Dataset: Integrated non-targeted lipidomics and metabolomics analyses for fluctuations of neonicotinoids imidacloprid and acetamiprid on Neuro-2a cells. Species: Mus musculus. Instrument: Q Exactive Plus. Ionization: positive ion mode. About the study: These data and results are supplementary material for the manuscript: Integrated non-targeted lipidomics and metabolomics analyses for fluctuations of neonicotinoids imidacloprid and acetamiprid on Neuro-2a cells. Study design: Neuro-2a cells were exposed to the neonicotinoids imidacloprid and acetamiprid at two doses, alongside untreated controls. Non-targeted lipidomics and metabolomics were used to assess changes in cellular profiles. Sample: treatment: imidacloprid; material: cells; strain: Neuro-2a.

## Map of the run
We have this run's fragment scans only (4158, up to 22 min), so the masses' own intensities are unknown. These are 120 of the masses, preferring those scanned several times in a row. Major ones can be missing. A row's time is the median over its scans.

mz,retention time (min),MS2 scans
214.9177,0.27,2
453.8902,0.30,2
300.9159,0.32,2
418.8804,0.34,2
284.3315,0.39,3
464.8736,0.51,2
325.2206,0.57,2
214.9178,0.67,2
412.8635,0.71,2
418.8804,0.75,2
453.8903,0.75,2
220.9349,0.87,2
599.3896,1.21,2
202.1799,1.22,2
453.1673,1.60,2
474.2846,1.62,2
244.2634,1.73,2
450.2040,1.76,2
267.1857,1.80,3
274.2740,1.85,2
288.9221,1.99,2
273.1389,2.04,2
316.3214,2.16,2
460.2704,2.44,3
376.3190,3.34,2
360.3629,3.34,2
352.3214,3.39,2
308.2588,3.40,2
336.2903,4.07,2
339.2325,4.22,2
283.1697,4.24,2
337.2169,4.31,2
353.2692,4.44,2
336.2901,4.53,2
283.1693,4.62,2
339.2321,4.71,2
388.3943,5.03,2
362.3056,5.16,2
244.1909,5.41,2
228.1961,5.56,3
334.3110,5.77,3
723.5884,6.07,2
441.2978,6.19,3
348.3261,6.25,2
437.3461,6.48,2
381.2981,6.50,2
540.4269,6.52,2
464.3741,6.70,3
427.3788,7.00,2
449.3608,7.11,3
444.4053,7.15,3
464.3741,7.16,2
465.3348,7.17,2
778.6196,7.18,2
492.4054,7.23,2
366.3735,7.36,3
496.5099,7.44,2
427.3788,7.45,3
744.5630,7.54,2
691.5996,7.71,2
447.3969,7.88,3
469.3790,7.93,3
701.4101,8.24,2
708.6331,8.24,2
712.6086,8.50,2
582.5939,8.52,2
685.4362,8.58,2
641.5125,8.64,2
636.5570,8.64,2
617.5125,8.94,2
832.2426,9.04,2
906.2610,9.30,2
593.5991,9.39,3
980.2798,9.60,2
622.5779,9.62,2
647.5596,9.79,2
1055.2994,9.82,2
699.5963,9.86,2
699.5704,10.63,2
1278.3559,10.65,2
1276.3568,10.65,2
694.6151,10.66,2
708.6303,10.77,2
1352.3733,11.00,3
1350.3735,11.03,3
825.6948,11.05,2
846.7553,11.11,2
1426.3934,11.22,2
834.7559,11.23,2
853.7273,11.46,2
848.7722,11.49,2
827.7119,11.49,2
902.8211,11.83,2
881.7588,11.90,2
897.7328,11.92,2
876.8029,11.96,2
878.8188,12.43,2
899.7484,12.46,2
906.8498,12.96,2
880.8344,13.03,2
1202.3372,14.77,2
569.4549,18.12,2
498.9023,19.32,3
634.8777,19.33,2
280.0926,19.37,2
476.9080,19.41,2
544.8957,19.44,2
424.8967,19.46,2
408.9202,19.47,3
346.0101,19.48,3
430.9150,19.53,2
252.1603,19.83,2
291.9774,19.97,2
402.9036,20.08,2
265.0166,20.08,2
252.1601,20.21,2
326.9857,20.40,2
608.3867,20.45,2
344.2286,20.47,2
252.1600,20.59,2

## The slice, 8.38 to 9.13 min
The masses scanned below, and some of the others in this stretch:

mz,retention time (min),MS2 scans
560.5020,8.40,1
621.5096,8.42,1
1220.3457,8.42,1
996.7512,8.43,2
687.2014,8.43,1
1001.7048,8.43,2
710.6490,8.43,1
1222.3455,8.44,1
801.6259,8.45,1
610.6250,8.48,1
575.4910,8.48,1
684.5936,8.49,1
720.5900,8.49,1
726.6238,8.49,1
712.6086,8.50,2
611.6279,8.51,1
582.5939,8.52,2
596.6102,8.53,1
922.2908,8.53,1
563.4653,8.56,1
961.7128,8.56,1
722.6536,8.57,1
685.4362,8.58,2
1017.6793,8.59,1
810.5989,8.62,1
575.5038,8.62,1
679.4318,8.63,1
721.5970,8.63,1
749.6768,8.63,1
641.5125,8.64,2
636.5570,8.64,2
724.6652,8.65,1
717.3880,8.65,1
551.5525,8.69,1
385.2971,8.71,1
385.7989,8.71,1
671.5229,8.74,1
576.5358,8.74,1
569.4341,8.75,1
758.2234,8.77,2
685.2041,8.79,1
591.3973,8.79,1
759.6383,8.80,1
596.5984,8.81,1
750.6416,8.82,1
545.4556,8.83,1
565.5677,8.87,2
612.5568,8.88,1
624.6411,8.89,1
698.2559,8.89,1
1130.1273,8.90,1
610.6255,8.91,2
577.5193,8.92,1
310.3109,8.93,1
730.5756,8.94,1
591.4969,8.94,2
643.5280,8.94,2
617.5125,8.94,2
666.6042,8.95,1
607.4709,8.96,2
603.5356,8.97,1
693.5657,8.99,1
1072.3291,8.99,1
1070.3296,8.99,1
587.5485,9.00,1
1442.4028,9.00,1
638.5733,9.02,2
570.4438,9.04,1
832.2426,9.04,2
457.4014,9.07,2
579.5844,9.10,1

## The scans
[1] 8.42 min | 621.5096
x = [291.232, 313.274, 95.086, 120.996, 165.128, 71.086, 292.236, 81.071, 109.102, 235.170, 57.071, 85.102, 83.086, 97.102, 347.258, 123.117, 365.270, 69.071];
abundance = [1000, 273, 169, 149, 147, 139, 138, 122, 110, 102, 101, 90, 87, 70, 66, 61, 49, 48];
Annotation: Likely formula C38H68O6 ([M+H]+, ion C38H69O6+).
Annotated peaks: 57.071 C4H9+; 69.071 C5H9+; 71.086 C5H11+; 81.071 C6H9+; 83.086 C6H11+; 85.102 C6H13+; 95.086 C7H11+; 97.102 C7H13+; 109.102 C8H13+; 165.128 C11H17O+; 235.170 C15H23O2+; 291.232 C19H31O2+; 313.274 C19H37O3+; 347.258 C22H35O3+; 365.270 C22H37O4+

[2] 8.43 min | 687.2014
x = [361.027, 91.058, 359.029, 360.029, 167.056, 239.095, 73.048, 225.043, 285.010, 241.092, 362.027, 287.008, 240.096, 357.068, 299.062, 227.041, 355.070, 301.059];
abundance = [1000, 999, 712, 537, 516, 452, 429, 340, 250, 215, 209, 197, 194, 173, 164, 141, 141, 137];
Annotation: Likely siloxane background ion. A better scan would help confirm this.

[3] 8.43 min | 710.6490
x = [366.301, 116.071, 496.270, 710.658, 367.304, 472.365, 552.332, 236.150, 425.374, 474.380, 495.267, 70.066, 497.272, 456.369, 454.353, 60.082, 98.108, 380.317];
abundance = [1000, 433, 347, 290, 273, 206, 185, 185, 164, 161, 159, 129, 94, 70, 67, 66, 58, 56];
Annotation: By mass alone: 116.071 C5H10NO2+, 70.066 C4H8N+, 60.082 C3H10N+. No confident formula. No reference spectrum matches.

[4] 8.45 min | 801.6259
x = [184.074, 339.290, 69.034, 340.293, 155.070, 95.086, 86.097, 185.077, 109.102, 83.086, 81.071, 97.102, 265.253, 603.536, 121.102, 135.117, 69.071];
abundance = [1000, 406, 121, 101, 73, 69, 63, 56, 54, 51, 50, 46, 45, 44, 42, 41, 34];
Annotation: By mass alone: 109.102 C8H13+, 95.086 C7H11+, 86.097 C5H12N+, 83.086 C6H11+, 69.034 C4H5O+. No confident formula. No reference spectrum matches.

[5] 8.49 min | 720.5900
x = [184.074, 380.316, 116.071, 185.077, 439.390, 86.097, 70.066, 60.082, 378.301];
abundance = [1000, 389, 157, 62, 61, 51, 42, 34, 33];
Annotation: [M+H]+ of PC O-32:0, C40H82NO7P (rule-based lipid annotation).
Annotated peaks: 70.066 C4H8N+; 86.097 C5H12N+; 116.071 C5H10NO2+; 184.074 C5H15NO4P+; 380.316 C23H42NO3+

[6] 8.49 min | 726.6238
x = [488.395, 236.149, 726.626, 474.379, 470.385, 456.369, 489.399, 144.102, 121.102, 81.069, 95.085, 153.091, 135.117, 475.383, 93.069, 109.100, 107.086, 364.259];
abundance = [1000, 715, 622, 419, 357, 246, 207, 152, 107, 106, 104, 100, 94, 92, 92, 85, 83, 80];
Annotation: DGTS 33:0, C43H83NO7, [M+H]+; DGTS or DGTA betaine lipid by its class-specific fragments.
Annotated peaks: 81.069 C6H9+; 93.069 C7H9+; 107.086 C8H11+; 121.102 C9H13+; 135.117 C10H15+; 144.102 C7H14NO2+; 153.091 C9H13O2+; 236.149 C10H22NO5+; 456.369 C26H50NO5+; 470.385 C27H52NO5+; 474.379 C26H52NO6+; 488.395 C27H54NO6+; 726.626 C43H84NO7+ (precursor)

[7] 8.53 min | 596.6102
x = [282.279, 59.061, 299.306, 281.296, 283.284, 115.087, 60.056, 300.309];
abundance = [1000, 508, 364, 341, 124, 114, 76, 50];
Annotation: By mass alone: 115.087 C5H11N2O+, 59.061 C2H7N2+. No confident formula. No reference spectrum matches.

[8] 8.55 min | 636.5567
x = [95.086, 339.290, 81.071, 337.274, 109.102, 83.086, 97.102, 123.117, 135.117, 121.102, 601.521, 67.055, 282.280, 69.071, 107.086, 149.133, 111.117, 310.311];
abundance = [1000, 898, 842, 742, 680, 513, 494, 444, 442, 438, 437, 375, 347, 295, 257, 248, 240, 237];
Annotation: Composition C39H74NO5+; not identified further. Class: Glycerolipids.
Annotated peaks: 67.055 C5H7+; 69.071 C5H9+; 81.071 C6H9+; 83.086 C6H11+; 95.086 C7H11+; 97.102 C7H13+; 107.086 C8H11+; 109.102 C8H13+; 111.117 C8H15+; 121.102 C9H13+; 135.117 C10H15+; 149.133 C11H17+; 282.280 C18H36NO+; 310.311 C20H40NO+; 337.274 C21H37O3+; 339.290 C21H39O3+; 601.521 C39H69O4+ (loss of H2O + NH3)

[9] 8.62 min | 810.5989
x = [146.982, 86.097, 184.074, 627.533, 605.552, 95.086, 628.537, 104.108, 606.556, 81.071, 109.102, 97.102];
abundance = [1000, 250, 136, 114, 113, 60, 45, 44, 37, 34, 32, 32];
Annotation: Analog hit: PC 34:1 | [M+Na]+ | delta +28.0313 | +C2H4. Formula C44H86NO8P, [M+Na]+. Most simply C2H4 more (chain two carbons longer, or two methyls), position undetermined. The scaffold is a hypothesis.
Annotated peaks: 81.071 C6H9+; 86.097 C5H12N+; 95.086 C7H11+; 97.102 C7H13+; 109.102 C8H13+; 146.982 C2H5NaO4P+; 627.533 C39H72NaO4+

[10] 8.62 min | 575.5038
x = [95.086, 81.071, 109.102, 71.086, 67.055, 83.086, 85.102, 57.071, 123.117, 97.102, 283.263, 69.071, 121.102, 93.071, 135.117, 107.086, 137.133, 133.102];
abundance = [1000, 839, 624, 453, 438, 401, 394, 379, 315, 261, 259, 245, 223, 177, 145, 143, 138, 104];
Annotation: Likely formula C37H68O5 ([M+H-H2O]+, ion C37H67O4+). Class: Glycerolipids.
Annotated peaks: 57.071 C4H9+; 67.055 C5H7+; 69.071 C5H9+; 71.086 C5H11+; 81.071 C6H9+; 83.086 C6H11+; 85.102 C6H13+; 93.071 C7H9+; 95.086 C7H11+; 97.102 C7H13+; 107.086 C8H11+; 109.102 C8H13+; 121.102 C9H13+; 133.102 C10H13+; 135.117 C10H15+; 137.133 C10H17+; 283.263 C18H35O2+

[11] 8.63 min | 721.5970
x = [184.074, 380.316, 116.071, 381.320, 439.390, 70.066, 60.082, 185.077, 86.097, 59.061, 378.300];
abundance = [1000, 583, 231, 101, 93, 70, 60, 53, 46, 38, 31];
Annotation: Tentative composition C40H83NO7P+. The selected precursor is its M+1 isotope peak.

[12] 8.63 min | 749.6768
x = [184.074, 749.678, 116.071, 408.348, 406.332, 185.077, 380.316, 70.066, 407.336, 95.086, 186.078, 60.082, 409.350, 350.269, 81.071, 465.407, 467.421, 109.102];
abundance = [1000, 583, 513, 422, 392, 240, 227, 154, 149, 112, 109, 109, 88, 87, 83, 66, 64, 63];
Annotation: By mass alone: 116.071 C5H10NO2+, 109.102 C8H13+, 95.086 C7H11+, 81.071 C6H9+, 70.066 C4H8N+, 60.082 C3H10N+. No confident formula. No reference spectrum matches.

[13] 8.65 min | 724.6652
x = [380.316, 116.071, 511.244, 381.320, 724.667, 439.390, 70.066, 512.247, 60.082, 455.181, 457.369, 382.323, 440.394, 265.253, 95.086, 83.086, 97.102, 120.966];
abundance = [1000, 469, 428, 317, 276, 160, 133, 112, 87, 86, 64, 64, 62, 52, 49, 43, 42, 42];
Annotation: By mass alone: 116.071 C5H10NO2+, 70.066 C4H8N+, 60.082 C3H10N+. No confident formula. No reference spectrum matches.

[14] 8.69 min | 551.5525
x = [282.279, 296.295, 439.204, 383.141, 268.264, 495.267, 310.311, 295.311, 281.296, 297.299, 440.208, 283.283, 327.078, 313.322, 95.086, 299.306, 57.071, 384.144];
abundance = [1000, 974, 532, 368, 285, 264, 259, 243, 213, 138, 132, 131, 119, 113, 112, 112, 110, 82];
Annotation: Tentative composition C35H71N2O2+.
Structure candidates for C35H70N2O2 [M+H]+, most likely first: N-[2-(hexadecanoylamino)ethyl]heptadecanamide, CCCCCCCCCCCCCCCCC(=O)NCCNC(=O)CCCCCCCCCCCCCCC, p=0.10; N-[(hexadecanoylamino)methyl]octadecanamide, CCCCCCCCCCCCCCCCCC(=O)NCNC(=O)CCCCCCCCCCCCCCC, p=0.04; something else, p=0.86
Annotated peaks: 57.071 C4H9+; 95.086 C7H11+; 268.264 C17H34NO+; 281.296 C18H37N2+; 282.279 C18H36NO+; 295.311 C19H39N2+; 296.295 C19H38NO+; 310.311 C20H40NO+; 313.322 C19H41N2O+

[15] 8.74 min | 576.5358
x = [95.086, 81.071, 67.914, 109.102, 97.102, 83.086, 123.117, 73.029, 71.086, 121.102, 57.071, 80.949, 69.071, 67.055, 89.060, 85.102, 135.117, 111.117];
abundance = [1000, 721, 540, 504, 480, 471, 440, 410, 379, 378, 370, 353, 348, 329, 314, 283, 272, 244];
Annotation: Likely formula C37H66O3 ([M+NH4]+, ion C37H70NO3+).
Structure candidates for C37H66O3 [M+NH4]+, most likely first: Epomusenin A, CCCCCCCCCCCCC=CCCC1OC1CCCCCCCCCCCCCCC1=CC(C)OC1=O, p=0.07; CCCCCCCCCCCCCCC1OC1CCC=CCCCCCCCCCCCCC1=CC(C)OC1=O (in silico), p=0.04; something else, p=0.89
Annotated peaks: 57.071 C4H9+; 67.055 C5H7+; 69.071 C5H9+; 71.086 C5H11+; 73.029 C3H5O2+; 81.071 C6H9+; 83.086 C6H11+; 85.102 C6H13+; 95.086 C7H11+; 97.102 C7H13+; 109.102 C8H13+; 111.117 C8H15+; 121.102 C9H13+; 135.117 C10H15+

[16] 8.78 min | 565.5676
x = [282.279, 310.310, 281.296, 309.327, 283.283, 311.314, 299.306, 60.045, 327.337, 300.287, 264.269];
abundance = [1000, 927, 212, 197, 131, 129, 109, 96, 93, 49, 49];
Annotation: [M+H]+ of C36H72N2O2; probably N-[2-(hexadecanoylamino)ethyl]octadecanamide, CCCCCCCCCCCCCCCCCC(=O)NCCNC(=O)CCCCCCCCCCCCCCC or a near isomer. Class: Fatty Acyls.
Annotated peaks: 60.045 C2H6NO+; 264.269 C18H34N+; 281.296 C18H37N2+; 282.279 C18H36NO+; 299.306 C18H39N2O+; 309.327 C20H41N2+; 327.337 C20H43N2O+

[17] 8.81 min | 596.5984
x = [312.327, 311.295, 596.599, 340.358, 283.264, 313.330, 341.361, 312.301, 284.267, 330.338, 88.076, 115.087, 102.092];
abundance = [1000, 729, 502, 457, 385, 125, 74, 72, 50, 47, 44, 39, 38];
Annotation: Composition C38H78NO3+; not identified further. Class: Fatty Acyls.
Annotated peaks: 283.264 C18H35O2+; 311.295 C20H39O2+; 312.327 C20H42NO+; 330.338 C20H44NO2+; 340.358 C22H46NO+; 596.599 C38H78NO3+ (precursor)

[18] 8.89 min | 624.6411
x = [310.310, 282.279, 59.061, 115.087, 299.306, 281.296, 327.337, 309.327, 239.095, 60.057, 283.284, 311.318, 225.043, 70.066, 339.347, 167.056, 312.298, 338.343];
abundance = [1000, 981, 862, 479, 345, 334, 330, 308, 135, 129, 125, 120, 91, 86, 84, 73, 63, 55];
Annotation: By mass alone: 115.087 C5H11N2O+, 70.066 C4H8N+, 59.061 C2H7N2+. No confident formula. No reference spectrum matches.

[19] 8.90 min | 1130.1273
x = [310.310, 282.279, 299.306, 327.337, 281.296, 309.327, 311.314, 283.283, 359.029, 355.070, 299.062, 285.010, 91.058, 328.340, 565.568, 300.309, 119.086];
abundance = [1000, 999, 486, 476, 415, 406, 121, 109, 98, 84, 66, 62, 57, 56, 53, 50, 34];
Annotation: Composition C72H145N4O4+; not identified further.
Annotated peaks: 281.296 C18H37N2+; 299.306 C18H39N2O+; 309.327 C20H41N2+; 327.337 C20H43N2O+

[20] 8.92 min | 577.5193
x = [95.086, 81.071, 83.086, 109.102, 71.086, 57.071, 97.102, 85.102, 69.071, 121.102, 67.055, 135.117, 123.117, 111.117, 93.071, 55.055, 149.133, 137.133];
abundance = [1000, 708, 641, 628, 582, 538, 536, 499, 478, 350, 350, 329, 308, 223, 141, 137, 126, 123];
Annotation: Tentative composition C37H69O4+.
Annotated peaks: 55.055 C4H7+; 57.071 C4H9+; 67.055 C5H7+; 69.071 C5H9+; 71.086 C5H11+; 81.071 C6H9+; 83.086 C6H11+; 85.102 C6H13+; 93.071 C7H9+; 95.086 C7H11+; 97.102 C7H13+; 109.102 C8H13+; 111.117 C8H15+; 121.102 C9H13+; 135.117 C10H15+; 137.133 C10H17+; 149.133 C11H17+

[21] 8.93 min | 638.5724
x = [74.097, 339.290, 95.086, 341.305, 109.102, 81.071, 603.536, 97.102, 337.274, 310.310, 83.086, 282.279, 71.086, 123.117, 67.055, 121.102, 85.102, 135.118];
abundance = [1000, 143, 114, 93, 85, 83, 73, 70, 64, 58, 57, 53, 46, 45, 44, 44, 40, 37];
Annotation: Composition C39H76NO5+; not identified further. Class: Glycerolipids.
Annotated peaks: 67.055 C5H7+; 71.086 C5H11+; 81.071 C6H9+; 83.086 C6H11+; 95.086 C7H11+; 97.102 C7H13+; 109.102 C8H13+; 121.102 C9H13+; 337.274 C21H37O3+; 339.290 C21H39O3+; 603.536 C39H71O4+ (loss of H2O + NH3)

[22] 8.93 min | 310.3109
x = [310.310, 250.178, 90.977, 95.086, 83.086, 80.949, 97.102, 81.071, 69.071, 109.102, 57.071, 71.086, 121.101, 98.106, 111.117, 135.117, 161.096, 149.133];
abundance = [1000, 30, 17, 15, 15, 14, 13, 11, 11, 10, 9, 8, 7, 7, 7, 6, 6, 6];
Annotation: Composition C20H40NO+; not identified further. Possibly formed in the source.
Annotated peaks: 57.071 C4H9+; 69.071 C5H9+; 71.086 C5H11+; 81.071 C6H9+; 83.086 C6H11+; 95.086 C7H11+; 97.102 C7H13+; 109.102 C8H13+; 111.117 C8H15+; 121.101 C9H13+; 135.117 C10H15+; 149.133 C11H17+; 310.310 C20H40NO+ (precursor)

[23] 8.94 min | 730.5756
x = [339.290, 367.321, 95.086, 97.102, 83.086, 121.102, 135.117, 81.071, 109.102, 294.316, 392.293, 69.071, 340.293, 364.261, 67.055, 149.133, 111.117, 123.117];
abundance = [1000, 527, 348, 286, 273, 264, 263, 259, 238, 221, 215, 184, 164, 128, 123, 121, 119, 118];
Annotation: Composition C41H81NO7P+; not identified further. Class: Glycerophospholipids.
Annotated peaks: 67.055 C5H7+; 69.071 C5H9+; 81.071 C6H9+; 83.086 C6H11+; 95.086 C7H11+; 97.102 C7H13+; 109.102 C8H13+; 111.117 C8H15+; 121.102 C9H13+; 135.117 C10H15+; 149.133 C11H17+; 294.316 C20H40N+; 339.290 C21H39O3+; 364.261 C18H39NO4P+; 367.321 C23H43O3+; 392.293 C20H43NO4P+

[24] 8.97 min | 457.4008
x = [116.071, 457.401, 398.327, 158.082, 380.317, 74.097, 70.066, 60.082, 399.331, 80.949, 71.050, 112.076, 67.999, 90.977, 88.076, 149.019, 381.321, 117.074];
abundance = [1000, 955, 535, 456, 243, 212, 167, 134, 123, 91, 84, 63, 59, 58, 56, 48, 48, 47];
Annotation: Tentative formulas, best first: C26H53N2O4+, score 0.51. Top candidate: [M+H]+ of C26H52N2O4. If C26H53N2O4+: peaks explained: 398.327 C23H44NO4+, 380.317 C23H42NO3+, 158.082 C7H12NO3+, 116.071 C5H10NO2+, 112.076 C6H10NO+, 88.076 C4H10NO+, 74.097 C4H12N+, 71.050 C4H7O+, 70.066 C4H8N+, 60.082 C3H10N+. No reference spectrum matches.

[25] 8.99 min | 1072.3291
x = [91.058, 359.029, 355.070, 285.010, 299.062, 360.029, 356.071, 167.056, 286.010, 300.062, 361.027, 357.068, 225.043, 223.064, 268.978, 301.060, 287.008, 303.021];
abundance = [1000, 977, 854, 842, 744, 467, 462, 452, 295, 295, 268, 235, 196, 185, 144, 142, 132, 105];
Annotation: Likely siloxane background ion.

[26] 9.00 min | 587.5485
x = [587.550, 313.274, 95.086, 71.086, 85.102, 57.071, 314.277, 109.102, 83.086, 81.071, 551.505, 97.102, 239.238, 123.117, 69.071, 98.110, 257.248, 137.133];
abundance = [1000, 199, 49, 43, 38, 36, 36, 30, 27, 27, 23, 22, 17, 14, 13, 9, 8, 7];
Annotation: Tentative composition C36H72N2NaO2+. Another ion of the same compound would help confirm this.
Annotated peaks: 57.071 C4H9+; 69.071 C5H9+; 71.086 C5H11+; 81.071 C6H9+; 83.086 C6H11+; 85.102 C6H13+; 95.086 C7H11+; 97.102 C7H13+; 109.102 C8H13+; 239.238 C16H31O+; 587.550 C36H72N2NaO2+ (precursor)

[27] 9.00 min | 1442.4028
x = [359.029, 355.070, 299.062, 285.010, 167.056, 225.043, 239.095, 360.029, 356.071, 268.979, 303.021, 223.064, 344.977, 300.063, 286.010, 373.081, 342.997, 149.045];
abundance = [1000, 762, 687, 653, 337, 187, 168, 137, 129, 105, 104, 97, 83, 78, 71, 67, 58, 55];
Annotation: Likely siloxane background ion.

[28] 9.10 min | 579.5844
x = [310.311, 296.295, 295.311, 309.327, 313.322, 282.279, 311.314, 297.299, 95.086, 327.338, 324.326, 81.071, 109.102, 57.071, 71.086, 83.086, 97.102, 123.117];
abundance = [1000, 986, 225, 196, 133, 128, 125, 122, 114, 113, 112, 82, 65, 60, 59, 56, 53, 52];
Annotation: By mass alone: 109.102 C8H13+, 97.102 C7H13+, 95.086 C7H11+, 83.086 C6H11+, 81.071 C6H9+, 71.086 C5H11+, 57.071 C4H9+. Tentative formulas, best first: C37H75N2O2+, score 0.26. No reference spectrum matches.

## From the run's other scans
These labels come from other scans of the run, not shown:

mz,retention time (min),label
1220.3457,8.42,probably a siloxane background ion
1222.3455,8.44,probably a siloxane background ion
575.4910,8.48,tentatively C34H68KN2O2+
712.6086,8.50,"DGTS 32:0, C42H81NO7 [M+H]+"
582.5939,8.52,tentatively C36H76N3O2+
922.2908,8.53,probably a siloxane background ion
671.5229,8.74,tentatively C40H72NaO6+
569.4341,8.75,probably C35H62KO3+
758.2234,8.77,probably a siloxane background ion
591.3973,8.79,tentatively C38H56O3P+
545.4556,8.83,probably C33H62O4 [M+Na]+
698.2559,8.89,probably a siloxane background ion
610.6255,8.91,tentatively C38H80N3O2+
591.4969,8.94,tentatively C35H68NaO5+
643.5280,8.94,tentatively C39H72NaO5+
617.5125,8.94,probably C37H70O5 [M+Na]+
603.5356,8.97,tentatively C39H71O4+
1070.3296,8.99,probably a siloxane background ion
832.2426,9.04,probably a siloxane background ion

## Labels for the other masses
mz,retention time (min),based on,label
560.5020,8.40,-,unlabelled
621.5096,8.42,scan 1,probably C38H68O6 [M+H]+
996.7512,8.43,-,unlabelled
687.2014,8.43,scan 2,probably a siloxane background ion
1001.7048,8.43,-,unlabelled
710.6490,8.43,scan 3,unlabelled
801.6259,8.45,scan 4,unlabelled
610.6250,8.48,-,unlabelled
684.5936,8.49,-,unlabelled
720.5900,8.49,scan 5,"PC O-32:0, C40H82NO7P [M+H]+"
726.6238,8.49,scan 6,"DGTS 33:0, C43H83NO7 [M+H]+"
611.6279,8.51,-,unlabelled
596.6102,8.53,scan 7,unlabelled
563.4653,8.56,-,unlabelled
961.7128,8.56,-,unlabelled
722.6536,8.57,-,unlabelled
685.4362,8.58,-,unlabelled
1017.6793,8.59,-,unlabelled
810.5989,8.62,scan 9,probably C44H86NO8P [M+Na]+
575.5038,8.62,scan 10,probably C37H68O5 [M+H-H2O]+
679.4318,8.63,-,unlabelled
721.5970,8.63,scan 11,perhaps an isotope peak of C40H83NO7P+
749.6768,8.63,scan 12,unlabelled
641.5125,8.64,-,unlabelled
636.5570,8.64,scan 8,C39H74NO5+
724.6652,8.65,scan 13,unlabelled
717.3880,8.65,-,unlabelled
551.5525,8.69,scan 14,tentatively C35H71N2O2+
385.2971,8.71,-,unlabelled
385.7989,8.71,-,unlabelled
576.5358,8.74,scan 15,probably C37H66O3 [M+NH4]+
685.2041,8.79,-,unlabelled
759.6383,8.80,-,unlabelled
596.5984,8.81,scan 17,C38H78NO3+
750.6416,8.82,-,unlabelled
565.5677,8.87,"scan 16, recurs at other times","likely N-[2-(hexadecanoylamino)ethyl]octadecanamide or an isomer, C36H72N2O2 [M+H]+, usually a lab contaminant (perhaps background, or a peak's tail)"
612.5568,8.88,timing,probably [M+NH4]+ of the molecule that gives 617.5125 (C37H70O5)
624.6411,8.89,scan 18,unlabelled
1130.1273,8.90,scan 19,C72H145N4O4+
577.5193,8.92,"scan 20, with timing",probably [M+H-H2O]+ of the molecule that gives 617.5125 (C37H70O5)
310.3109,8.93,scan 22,probably C20H40NO+
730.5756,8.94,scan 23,C41H81NO7P+
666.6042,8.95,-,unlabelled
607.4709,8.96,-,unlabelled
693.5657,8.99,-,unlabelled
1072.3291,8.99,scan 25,probably a siloxane background ion
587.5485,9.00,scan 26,tentatively C36H72N2NaO2+
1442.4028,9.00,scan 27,probably a siloxane background ion
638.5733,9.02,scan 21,C39H76NO5+
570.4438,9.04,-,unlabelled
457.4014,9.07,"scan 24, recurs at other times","unlabelled (perhaps background, or a peak's tail)"
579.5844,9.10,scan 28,unlabelled

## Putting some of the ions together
- At 8.94 min, 3 masses probably come from one molecule, C37H70O5: 617.5125 [M+Na]+, 612.5568 [M+NH4]+ and 577.5193 [M+H-H2O]+.